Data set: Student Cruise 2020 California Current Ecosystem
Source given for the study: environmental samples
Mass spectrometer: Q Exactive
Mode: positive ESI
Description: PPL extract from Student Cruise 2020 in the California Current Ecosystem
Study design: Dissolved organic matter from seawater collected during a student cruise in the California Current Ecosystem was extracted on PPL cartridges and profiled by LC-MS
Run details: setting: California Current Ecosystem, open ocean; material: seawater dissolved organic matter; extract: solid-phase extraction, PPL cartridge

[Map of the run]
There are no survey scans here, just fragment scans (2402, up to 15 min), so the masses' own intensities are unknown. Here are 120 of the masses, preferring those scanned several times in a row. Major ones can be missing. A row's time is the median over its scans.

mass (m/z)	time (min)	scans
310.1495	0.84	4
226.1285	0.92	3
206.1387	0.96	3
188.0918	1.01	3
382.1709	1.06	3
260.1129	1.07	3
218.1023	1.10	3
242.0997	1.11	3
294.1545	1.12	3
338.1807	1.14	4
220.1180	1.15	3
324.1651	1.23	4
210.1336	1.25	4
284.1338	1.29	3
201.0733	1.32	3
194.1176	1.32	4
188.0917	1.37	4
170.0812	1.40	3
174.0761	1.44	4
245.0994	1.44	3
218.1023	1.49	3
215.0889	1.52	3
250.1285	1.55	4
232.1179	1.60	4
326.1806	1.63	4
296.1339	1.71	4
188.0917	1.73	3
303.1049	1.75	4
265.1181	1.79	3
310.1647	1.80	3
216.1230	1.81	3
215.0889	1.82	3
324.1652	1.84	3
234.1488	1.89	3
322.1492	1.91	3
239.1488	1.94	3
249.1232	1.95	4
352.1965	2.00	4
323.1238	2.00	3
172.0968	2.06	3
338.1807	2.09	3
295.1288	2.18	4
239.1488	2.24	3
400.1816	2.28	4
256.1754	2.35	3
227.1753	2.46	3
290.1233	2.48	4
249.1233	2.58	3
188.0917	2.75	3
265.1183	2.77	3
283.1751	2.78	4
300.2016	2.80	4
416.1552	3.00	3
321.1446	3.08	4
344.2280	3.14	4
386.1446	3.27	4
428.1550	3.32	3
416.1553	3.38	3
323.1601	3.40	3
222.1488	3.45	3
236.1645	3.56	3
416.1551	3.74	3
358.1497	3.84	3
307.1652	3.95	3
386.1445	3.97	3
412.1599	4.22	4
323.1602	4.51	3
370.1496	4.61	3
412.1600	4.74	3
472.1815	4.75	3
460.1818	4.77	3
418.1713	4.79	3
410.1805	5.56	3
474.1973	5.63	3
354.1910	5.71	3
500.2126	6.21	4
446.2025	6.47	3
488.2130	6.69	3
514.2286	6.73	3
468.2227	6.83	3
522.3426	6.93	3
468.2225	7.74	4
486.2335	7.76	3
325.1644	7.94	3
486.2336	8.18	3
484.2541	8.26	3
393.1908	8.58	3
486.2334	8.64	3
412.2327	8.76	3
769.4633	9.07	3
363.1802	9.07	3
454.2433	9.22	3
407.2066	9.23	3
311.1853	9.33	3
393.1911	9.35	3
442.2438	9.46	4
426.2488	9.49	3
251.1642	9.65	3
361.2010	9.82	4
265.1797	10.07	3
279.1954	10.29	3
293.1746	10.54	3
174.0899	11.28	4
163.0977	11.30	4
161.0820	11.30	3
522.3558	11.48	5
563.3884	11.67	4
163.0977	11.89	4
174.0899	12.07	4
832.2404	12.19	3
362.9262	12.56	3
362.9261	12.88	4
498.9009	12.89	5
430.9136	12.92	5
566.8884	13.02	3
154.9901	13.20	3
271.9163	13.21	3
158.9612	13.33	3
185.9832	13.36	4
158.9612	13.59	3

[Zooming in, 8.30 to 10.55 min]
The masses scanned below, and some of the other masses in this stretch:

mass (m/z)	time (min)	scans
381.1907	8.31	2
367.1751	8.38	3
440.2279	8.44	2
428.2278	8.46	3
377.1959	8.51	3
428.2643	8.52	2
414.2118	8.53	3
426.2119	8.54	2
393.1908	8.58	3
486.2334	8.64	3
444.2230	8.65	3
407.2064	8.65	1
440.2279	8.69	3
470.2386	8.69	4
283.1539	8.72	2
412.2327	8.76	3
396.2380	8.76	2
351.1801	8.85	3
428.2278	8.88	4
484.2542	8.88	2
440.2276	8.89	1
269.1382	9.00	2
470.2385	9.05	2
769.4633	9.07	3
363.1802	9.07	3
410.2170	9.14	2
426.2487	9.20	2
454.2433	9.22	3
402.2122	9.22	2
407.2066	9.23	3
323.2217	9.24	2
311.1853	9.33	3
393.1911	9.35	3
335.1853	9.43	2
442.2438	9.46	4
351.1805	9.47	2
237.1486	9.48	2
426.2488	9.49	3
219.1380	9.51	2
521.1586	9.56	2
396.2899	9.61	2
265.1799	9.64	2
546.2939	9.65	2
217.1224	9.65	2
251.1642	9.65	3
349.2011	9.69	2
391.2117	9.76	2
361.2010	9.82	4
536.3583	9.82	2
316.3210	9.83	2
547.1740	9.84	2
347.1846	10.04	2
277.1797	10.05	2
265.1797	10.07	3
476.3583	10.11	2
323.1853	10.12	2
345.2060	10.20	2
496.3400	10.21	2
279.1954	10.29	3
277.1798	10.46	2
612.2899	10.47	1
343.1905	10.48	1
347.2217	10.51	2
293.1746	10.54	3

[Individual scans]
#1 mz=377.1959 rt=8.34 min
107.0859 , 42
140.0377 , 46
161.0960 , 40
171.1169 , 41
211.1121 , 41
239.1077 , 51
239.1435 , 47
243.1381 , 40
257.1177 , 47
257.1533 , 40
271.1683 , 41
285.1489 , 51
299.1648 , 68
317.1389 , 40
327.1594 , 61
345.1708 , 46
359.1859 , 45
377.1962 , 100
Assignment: Ion formula C21H29O6+; adduct and structure open.
Peak formulas, by exact mass: 107.0859 = C8H11+ | 161.0960 = C11H13O+ | 171.1169 = C13H15+ | 211.1121 = C15H15O+ | 239.1435 = C17H19O+ | 243.1381 = C16H19O2+ | 257.1177 = C16H17O3+ | 285.1489 = C18H21O3+ | 299.1648 = C19H23O3+ | 317.1389 = C18H21O5+ | 327.1594 = C20H23O4+ | 345.1708 = C20H25O5+ | 359.1859 = C21H27O5+ | 377.1962 = precursor

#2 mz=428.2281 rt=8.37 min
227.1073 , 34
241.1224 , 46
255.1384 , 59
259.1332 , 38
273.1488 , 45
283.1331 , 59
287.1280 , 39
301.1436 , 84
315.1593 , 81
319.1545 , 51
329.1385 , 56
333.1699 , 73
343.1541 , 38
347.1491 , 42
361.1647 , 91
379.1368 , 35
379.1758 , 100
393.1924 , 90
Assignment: Likely formula C21H30O8 ([M+NH4]+, ion C21H34NO8+).
Peak formulas, by exact mass: 227.1073 = C15H15O2+ | 283.1331 = C18H19O3+ | 301.1436 = C18H21O4+ | 315.1593 = C19H23O4+ | 319.1545 = C18H23O5+ | 329.1385 = C19H21O5+ | 333.1699 = C19H25O5+ | 343.1541 = C20H23O5+ | 347.1491 = C19H23O6+ | 361.1647 = C20H25O6+ | 379.1758 = C20H27O7+ | 393.1924 = C21H29O7+

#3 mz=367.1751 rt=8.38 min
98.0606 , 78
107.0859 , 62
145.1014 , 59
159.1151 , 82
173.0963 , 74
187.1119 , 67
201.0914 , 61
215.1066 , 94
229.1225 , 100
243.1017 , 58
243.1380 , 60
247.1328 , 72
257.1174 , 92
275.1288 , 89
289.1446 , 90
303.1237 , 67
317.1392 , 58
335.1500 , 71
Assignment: Ion formula C19H27O7+; adduct and structure open.
Peak formulas, by exact mass: 107.0859 = C8H11+ | 145.1014 = C11H13+ | 173.0963 = C12H13O+ | 187.1119 = C13H15O+ | 201.0914 = C13H13O2+ | 215.1066 = C14H15O2+ | 229.1225 = C15H17O2+ | 243.1380 = C16H19O2+ | 247.1328 = C15H19O3+ | 257.1174 = C16H17O3+ | 275.1288 = C16H19O4+ | 289.1446 = C17H21O4+ | 303.1237 = C17H19O5+ | 317.1392 = C18H21O5+ | 335.1500 = C18H23O6+

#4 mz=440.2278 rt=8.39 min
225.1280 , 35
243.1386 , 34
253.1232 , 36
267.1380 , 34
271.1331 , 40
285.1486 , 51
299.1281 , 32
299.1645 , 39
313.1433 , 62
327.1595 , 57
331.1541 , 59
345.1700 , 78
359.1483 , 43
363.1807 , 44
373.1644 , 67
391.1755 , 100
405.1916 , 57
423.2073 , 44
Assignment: Likely formula C22H30O8 ([M+NH4]+, ion C22H34NO8+).
Peak formulas, by exact mass: 225.1280 = C16H17O+ | 243.1386 = C16H19O2+ | 299.1645 = C19H23O3+ | 327.1595 = C20H23O4+ | 331.1541 = C19H23O5+ | 345.1700 = C20H25O5+ | 363.1807 = C20H27O6+ | 391.1755 = C21H27O7+ | 405.1916 = C22H29O7+

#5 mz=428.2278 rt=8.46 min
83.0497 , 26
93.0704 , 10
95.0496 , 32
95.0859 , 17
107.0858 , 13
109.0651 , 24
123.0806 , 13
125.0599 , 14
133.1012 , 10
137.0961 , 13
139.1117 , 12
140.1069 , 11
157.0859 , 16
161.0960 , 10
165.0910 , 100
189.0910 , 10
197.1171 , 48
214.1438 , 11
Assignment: Likely formula C21H30O8 ([M+NH4]+, ion C21H34NO8+).
Peak formulas, by exact mass: 83.0497 = C5H7O+ | 93.0704 = C7H9+ | 95.0496 = C6H7O+ | 95.0859 = C7H11+ | 107.0858 = C8H11+ | 109.0651 = C7H9O+ | 123.0806 = C8H11O+ | 125.0599 = C7H9O2+ | 133.1012 = C10H13+ | 137.0961 = C9H13O+ | 139.1117 = C9H15O+ | 157.0859 = C8H13O3+ | 161.0960 = C11H13O+ | 165.0910 = C10H13O2+ | 189.0910 = C12H13O2+ | 197.1171 = C11H17O3+ | 214.1438 = C11H20NO3+

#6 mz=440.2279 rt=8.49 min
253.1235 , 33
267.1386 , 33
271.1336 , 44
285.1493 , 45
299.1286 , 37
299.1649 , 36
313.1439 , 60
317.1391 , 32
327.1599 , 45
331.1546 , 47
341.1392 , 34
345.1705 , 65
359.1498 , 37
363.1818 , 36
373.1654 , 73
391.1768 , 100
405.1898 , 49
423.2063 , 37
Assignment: Likely formula C22H30O8 ([M+NH4]+, ion C22H34NO8+).
Peak formulas, by exact mass: 299.1649 = C19H23O3+ | 313.1439 = C19H21O4+ | 327.1599 = C20H23O4+ | 331.1546 = C19H23O5+ | 341.1392 = C20H21O5+ | 345.1705 = C20H25O5+ | 359.1498 = C20H23O6+ | 363.1818 = C20H27O6+ | 373.1654 = C21H25O6+ | 391.1768 = C21H27O7+

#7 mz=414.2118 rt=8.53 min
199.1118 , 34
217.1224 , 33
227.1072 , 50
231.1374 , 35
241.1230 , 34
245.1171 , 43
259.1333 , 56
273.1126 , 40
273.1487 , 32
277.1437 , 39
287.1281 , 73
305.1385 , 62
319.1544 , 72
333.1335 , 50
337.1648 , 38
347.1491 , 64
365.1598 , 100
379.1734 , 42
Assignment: Likely formula C20H28O8 ([M+NH4]+, ion C20H32NO8+).
Peak formulas, by exact mass: 199.1118 = C14H15O+ | 217.1224 = C14H17O2+ | 227.1072 = C15H15O2+ | 273.1487 = C17H21O3+ | 277.1437 = C16H21O4+ | 287.1281 = C17H19O4+ | 305.1385 = C17H21O5+ | 319.1544 = C18H23O5+ | 333.1335 = C18H21O6+ | 337.1648 = C18H25O6+ | 347.1491 = C19H23O6+ | 365.1598 = C19H25O7+

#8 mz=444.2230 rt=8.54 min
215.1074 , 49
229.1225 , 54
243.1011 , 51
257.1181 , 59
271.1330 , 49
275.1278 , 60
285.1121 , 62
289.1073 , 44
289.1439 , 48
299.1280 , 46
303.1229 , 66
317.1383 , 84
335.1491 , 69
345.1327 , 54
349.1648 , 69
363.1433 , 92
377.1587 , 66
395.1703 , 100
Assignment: Likely formula C21H30O9 ([M+NH4]+, ion C21H34NO9+).
Peak formulas, by exact mass: 215.1074 = C14H15O2+ | 229.1225 = C15H17O2+ | 299.1280 = C18H19O4+ | 335.1491 = C18H23O6+ | 349.1648 = C19H25O6+ | 395.1703 = C20H27O8+

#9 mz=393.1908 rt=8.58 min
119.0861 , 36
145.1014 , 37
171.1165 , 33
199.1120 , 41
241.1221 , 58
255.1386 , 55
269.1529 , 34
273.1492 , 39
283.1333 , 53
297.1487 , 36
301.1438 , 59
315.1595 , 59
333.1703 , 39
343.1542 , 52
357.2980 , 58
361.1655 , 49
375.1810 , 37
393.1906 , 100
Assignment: Ion formula C21H29O7+; adduct and structure open.
Peak formulas, by exact mass: 119.0861 = C9H11+ | 145.1014 = C11H13+ | 171.1165 = C13H15+ | 199.1120 = C14H15O+ | 241.1221 = C16H17O2+ | 255.1386 = C17H19O2+ | 273.1492 = C17H21O3+ | 283.1333 = C18H19O3+ | 297.1487 = C19H21O3+ | 301.1438 = C18H21O4+ | 315.1595 = C19H23O4+ | 333.1703 = C19H25O5+ | 343.1542 = C20H23O5+ | 361.1655 = C20H25O6+ | 375.1810 = C21H27O6+ | 393.1906 = precursor

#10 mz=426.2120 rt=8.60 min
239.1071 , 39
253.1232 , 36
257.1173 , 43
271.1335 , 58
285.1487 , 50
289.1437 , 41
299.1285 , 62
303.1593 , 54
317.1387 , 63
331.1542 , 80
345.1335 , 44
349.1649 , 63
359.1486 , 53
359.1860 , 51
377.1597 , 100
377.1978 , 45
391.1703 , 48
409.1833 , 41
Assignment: Likely formula C21H28O8 ([M+NH4]+, ion C21H32NO8+).
Peak formulas, by exact mass: 285.1487 = C18H21O3+ | 289.1437 = C17H21O4+ | 299.1285 = C18H19O4+ | 303.1593 = C18H23O4+ | 317.1387 = C18H21O5+ | 331.1542 = C19H23O5+ | 345.1335 = C19H21O6+ | 349.1649 = C19H25O6+ | 377.1597 = C20H25O7+

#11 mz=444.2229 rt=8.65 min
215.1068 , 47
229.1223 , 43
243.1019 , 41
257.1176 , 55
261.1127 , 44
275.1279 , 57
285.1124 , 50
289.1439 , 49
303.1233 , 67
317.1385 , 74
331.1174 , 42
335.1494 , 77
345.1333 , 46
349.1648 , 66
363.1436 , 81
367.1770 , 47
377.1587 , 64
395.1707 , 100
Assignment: Likely formula C21H30O9 ([M+NH4]+, ion C21H34NO9+).
Peak formulas, by exact mass: 215.1068 = C14H15O2+ | 229.1223 = C15H17O2+ | 243.1019 = C15H15O3+ | 317.1385 = C18H21O5+ | 335.1494 = C18H23O6+ | 345.1333 = C19H21O6+ | 349.1648 = C19H25O6+ | 367.1770 = C19H27O7+ | 395.1707 = C20H27O8+

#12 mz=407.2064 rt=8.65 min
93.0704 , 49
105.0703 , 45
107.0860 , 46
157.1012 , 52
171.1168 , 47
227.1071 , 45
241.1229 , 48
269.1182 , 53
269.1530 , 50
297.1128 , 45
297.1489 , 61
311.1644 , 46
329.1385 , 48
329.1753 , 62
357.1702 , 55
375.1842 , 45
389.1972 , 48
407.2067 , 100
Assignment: Likely formula C22H30O7 ([M+H]+, ion C22H31O7+).
Peak formulas, by exact mass: 93.0704 = C7H9+ | 105.0703 = C8H9+ | 107.0860 = C8H11+ | 157.1012 = C12H13+ | 171.1168 = C13H15+ | 227.1071 = C15H15O2+ | 241.1229 = C16H17O2+ | 297.1489 = C19H21O3+ | 311.1644 = C20H23O3+ | 329.1385 = C19H21O5+ | 329.1753 = C20H25O4+ | 357.1702 = C21H25O5+ | 389.1972 = C22H29O6+ | 407.2067 = precursor

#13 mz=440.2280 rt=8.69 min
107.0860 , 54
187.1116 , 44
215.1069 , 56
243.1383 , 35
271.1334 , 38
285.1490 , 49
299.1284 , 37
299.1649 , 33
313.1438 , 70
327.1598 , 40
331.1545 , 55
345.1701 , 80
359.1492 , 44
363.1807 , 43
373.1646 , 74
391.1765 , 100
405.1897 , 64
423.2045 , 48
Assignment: Likely formula C22H30O8 ([M+NH4]+, ion C22H34NO8+).
Peak formulas, by exact mass: 107.0860 = C8H11+ | 187.1116 = C13H15O+ | 215.1069 = C14H15O2+ | 243.1383 = C16H19O2+ | 299.1649 = C19H23O3+ | 313.1438 = C19H21O4+ | 327.1598 = C20H23O4+ | 331.1545 = C19H23O5+ | 345.1701 = C20H25O5+ | 359.1492 = C20H23O6+ | 363.1807 = C20H27O6+ | 391.1765 = C21H27O7+

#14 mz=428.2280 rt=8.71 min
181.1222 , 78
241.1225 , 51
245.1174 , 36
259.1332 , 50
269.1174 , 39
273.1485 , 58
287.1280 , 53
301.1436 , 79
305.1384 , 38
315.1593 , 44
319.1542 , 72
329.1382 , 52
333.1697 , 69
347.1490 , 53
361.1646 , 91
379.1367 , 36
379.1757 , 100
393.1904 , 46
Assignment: Likely formula C21H30O8 ([M+NH4]+, ion C21H34NO8+).
Peak formulas, by exact mass: 181.1222 = C11H17O2+ | 301.1436 = C18H21O4+ | 315.1593 = C19H23O4+ | 319.1542 = C18H23O5+ | 333.1697 = C19H25O5+ | 347.1490 = C19H23O6+ | 379.1757 = C20H27O7+

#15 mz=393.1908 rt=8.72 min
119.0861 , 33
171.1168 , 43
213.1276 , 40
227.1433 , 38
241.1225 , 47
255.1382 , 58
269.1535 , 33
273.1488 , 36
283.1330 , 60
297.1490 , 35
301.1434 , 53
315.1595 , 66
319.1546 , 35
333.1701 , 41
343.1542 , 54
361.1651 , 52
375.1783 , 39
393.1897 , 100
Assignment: Ion formula C21H29O7+; adduct and structure open.
Peak formulas, by exact mass: 119.0861 = C9H11+ | 171.1168 = C13H15+ | 213.1276 = C15H17O+ | 227.1433 = C16H19O+ | 241.1225 = C16H17O2+ | 255.1382 = C17H19O2+ | 269.1535 = C18H21O2+ | 273.1488 = C17H21O3+ | 283.1330 = C18H19O3+ | 297.1490 = C19H21O3+ | 315.1595 = C19H23O4+ | 319.1546 = C18H23O5+ | 333.1701 = C19H25O5+ | 343.1542 = C20H23O5+ | 361.1651 = C20H25O6+ | 393.1897 = precursor

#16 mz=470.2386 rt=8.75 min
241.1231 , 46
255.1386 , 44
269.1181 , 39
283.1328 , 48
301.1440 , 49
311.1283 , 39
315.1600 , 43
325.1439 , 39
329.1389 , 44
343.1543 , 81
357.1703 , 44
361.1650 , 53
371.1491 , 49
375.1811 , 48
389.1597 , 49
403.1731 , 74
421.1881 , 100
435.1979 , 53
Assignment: Likely formula C23H32O9 ([M+NH4]+, ion C23H36NO9+).
Peak formulas, by exact mass: 241.1231 = C16H17O2+ | 255.1386 = C17H19O2+ | 325.1439 = C20H21O4+ | 343.1543 = C20H23O5+ | 357.1703 = C21H25O5+ | 361.1650 = C20H25O6+ | 371.1491 = C21H23O6+ | 375.1811 = C21H27O6+ | 389.1597 = C21H25O7+ | 421.1881 = C22H29O8+

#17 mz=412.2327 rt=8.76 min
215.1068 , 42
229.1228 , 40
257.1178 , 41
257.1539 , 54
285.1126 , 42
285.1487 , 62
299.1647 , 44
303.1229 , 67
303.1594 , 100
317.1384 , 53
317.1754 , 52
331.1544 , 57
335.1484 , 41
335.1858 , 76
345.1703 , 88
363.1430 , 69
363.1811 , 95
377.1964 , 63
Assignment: Likely formula C21H30O7 ([M+NH4]+, ion C21H34NO7+).
Peak formulas, by exact mass: 215.1068 = C14H15O2+ | 285.1487 = C18H21O3+ | 299.1647 = C19H23O3+ | 303.1594 = C18H23O4+ | 317.1384 = C18H21O5+ | 317.1754 = C19H25O4+ | 331.1544 = C19H23O5+ | 335.1858 = C19H27O5+ | 345.1703 = C20H25O5+ | 363.1811 = C20H27O6+ | 377.1964 = C21H29O6+

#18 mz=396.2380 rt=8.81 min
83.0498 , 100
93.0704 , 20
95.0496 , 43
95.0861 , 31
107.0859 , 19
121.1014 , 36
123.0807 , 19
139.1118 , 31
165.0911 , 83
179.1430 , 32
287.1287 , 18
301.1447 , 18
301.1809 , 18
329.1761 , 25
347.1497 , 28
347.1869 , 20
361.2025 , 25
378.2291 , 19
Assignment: Ion formula C21H34NO6+; adduct and structure open.
Peak formulas, by exact mass: 83.0498 = C5H7O+ | 93.0704 = C7H9+ | 95.0496 = C6H7O+ | 95.0861 = C7H11+ | 107.0859 = C8H11+ | 121.1014 = C9H13+ | 123.0807 = C8H11O+ | 139.1118 = C9H15O+ | 165.0911 = C10H13O2+ | 179.1430 = C12H19O+ | 301.1447 = C18H21O4+ | 301.1809 = C19H25O3+ | 329.1761 = C20H25O4+ | 347.1869 = C20H27O5+ | 361.2025 = C21H29O5+ | 378.2291 = C21H32NO5+

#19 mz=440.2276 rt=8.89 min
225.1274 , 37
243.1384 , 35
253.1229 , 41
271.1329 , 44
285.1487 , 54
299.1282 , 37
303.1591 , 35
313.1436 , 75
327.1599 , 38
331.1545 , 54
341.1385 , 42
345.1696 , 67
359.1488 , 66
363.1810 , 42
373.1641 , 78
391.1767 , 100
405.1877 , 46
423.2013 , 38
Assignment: Likely formula C22H30O8 ([M+NH4]+, ion C22H34NO8+).
Peak formulas, by exact mass: 225.1274 = C16H17O+ | 243.1384 = C16H19O2+ | 303.1591 = C18H23O4+ | 313.1436 = C19H21O4+ | 327.1599 = C20H23O4+ | 331.1545 = C19H23O5+ | 341.1385 = C20H21O5+ | 363.1810 = C20H27O6+ | 391.1767 = C21H27O7+

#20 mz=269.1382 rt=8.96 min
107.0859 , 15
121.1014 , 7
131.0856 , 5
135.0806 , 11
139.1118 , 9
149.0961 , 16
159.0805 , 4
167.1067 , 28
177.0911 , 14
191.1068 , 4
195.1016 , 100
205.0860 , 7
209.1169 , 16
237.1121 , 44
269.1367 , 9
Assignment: Likely formula C14H20O5 ([M+H]+, ion C14H21O5+).
Peak formulas, by exact mass: 107.0859 = C8H11+ | 121.1014 = C9H13+ | 131.0856 = C10H11+ | 135.0806 = C9H11O+ | 139.1118 = C9H15O+ | 149.0961 = C10H13O+ | 159.0805 = C11H11O+ | 167.1067 = C10H15O2+ | 177.0911 = C11H13O2+ | 191.1068 = C12H15O2+ | 195.1016 = C11H15O3+ | 205.0860 = C12H13O3+ | 237.1121 = C13H17O4+ | 269.1367 = precursor

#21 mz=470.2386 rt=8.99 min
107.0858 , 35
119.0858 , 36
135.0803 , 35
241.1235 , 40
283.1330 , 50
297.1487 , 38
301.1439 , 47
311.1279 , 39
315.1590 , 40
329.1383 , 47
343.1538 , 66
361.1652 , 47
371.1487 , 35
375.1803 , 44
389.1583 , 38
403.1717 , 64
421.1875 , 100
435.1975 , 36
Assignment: Likely formula C23H32O9 ([M+NH4]+, ion C23H36NO9+).
Peak formulas, by exact mass: 107.0858 = C8H11+ | 119.0858 = C9H11+ | 135.0803 = C9H11O+ | 241.1235 = C16H17O2+ | 361.1652 = C20H25O6+ | 375.1803 = C21H27O6+ | 421.1875 = C22H29O8+

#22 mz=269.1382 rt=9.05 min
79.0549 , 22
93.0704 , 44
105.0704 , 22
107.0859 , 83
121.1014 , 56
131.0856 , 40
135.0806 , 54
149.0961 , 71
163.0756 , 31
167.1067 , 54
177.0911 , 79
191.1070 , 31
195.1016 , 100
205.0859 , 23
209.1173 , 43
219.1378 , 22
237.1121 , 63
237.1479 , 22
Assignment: Likely formula C14H20O5 ([M+H]+, ion C14H21O5+).
Peak formulas, by exact mass: 79.0549 = C6H7+ | 93.0704 = C7H9+ | 105.0704 = C8H9+ | 107.0859 = C8H11+ | 121.1014 = C9H13+ | 131.0856 = C10H11+ | 135.0806 = C9H11O+ | 149.0961 = C10H13O+ | 163.0756 = C10H11O2+ | 167.1067 = C10H15O2+ | 177.0911 = C11H13O2+ | 191.1070 = C12H15O2+ | 195.1016 = C11H15O3+ | 205.0859 = C12H13O3+ | 209.1173 = C12H17O3+ | 237.1121 = C13H17O4+

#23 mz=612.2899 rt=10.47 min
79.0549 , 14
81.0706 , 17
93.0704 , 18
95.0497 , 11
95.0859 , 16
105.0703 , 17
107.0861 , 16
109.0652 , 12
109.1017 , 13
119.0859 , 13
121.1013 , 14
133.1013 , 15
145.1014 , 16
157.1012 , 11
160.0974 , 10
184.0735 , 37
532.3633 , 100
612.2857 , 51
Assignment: Fragments with one fitting formula: 160.0974 C7H14NO3+, 145.1014 C11H13+, 133.1013 C10H13+, 121.1013 C9H13+, 119.0859 C9H11+, 109.1017 C8H13+, 109.0652 C7H9O+, 107.0861 C8H11+, 105.0703 C8H9+, 95.0859 C7H11+, 95.0497 C6H7O+, 93.0704 C7H9+, 81.0706 C6H9+, 79.0549 C6H7+.

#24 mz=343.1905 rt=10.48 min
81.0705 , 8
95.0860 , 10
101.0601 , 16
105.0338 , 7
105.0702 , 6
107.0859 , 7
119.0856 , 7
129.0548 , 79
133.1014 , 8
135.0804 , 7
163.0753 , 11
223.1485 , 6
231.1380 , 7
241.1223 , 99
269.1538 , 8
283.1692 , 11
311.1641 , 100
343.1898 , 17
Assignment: Likely formula C21H26O4 ([M+H]+, ion C21H27O4+).
Peak formulas, by exact mass: 81.0705 = C6H9+ | 95.0860 = C7H11+ | 101.0601 = C5H9O2+ | 105.0338 = C7H5O+ | 105.0702 = C8H9+ | 107.0859 = C8H11+ | 119.0856 = C9H11+ | 129.0548 = C6H9O3+ | 133.1014 = C10H13+ | 135.0804 = C9H11O+ | 163.0753 = C10H11O2+ | 223.1485 = C17H19+ | 231.1380 = C15H19O2+ | 241.1223 = C16H17O2+ | 269.1538 = C18H21O2+ | 283.1692 = C19H23O2+ | 343.1898 = precursor

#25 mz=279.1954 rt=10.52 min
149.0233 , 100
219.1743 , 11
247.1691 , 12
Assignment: Ion formula C17H27O3+; adduct and structure open. A better scan would help confirm this.

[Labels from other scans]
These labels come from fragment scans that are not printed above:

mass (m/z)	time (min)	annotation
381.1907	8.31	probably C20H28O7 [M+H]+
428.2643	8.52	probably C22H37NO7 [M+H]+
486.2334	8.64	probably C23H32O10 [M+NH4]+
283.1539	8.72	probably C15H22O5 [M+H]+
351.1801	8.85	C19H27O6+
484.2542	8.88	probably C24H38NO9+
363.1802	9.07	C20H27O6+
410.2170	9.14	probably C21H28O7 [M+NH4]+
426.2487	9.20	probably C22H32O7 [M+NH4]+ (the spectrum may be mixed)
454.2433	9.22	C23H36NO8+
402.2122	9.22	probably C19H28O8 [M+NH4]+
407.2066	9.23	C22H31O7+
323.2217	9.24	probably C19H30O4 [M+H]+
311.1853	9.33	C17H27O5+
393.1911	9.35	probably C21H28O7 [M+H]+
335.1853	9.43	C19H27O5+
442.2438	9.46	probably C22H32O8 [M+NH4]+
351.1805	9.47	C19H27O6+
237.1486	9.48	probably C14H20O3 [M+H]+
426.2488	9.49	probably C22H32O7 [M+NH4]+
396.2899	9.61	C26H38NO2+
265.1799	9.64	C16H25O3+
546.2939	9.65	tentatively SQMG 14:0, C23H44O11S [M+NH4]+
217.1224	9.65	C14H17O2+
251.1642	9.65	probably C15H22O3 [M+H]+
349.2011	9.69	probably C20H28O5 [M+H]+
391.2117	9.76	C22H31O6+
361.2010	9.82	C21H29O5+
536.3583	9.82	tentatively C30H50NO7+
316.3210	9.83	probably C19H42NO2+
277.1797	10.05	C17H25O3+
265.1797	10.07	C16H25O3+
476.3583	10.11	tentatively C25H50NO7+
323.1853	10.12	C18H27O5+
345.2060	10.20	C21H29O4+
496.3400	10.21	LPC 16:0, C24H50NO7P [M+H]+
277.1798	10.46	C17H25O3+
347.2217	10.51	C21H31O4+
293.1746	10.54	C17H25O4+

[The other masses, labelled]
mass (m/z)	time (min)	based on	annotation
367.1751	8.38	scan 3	C19H27O7+
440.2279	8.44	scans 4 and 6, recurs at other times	probably C22H30O8 [M+NH4]+ (perhaps background, or a peak's tail)
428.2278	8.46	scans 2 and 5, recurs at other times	probably C21H30O8 [M+NH4]+ (perhaps background, or a peak's tail)
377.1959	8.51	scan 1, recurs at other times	C21H29O6+ (perhaps background, or a peak's tail)
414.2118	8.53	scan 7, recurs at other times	probably C20H28O8 [M+NH4]+ (perhaps background, or a peak's tail)
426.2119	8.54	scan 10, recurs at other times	probably C21H28O8 [M+NH4]+ (perhaps background, or a peak's tail)
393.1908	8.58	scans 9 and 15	C21H29O7+
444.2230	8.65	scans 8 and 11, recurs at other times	probably C21H30O9 [M+NH4]+ (perhaps background, or a peak's tail)
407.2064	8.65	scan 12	probably C22H30O7 [M+H]+
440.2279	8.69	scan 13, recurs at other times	probably C22H30O8 [M+NH4]+ (perhaps background, or a peak's tail)
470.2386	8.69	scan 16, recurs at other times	probably C23H32O9 [M+NH4]+ (perhaps background, or a peak's tail)
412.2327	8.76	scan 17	probably C21H30O7 [M+NH4]+
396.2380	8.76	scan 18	C21H34NO6+
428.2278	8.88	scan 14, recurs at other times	probably C21H30O8 [M+NH4]+ (perhaps background, or a peak's tail)
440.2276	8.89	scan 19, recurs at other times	probably C22H30O8 [M+NH4]+ (perhaps background, or a peak's tail)
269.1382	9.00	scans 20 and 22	probably C14H20O5 [M+H]+
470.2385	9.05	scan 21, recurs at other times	probably C23H32O9 [M+NH4]+ (perhaps background, or a peak's tail)
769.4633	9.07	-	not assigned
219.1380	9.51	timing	probably [M+H-H2O]+ of the molecule that gives 237.1486 (C14H20O3)
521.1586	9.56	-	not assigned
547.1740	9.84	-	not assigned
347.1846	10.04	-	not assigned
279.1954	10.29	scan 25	probably C17H27O3+
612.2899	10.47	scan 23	not assigned
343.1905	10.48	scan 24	probably C21H26O4 [M+H]+

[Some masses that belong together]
- At 9.48 min, 2 masses probably come from one molecule, C14H20O3: 237.1486 [M+H]+ and 219.1380 [M+H-H2O]+.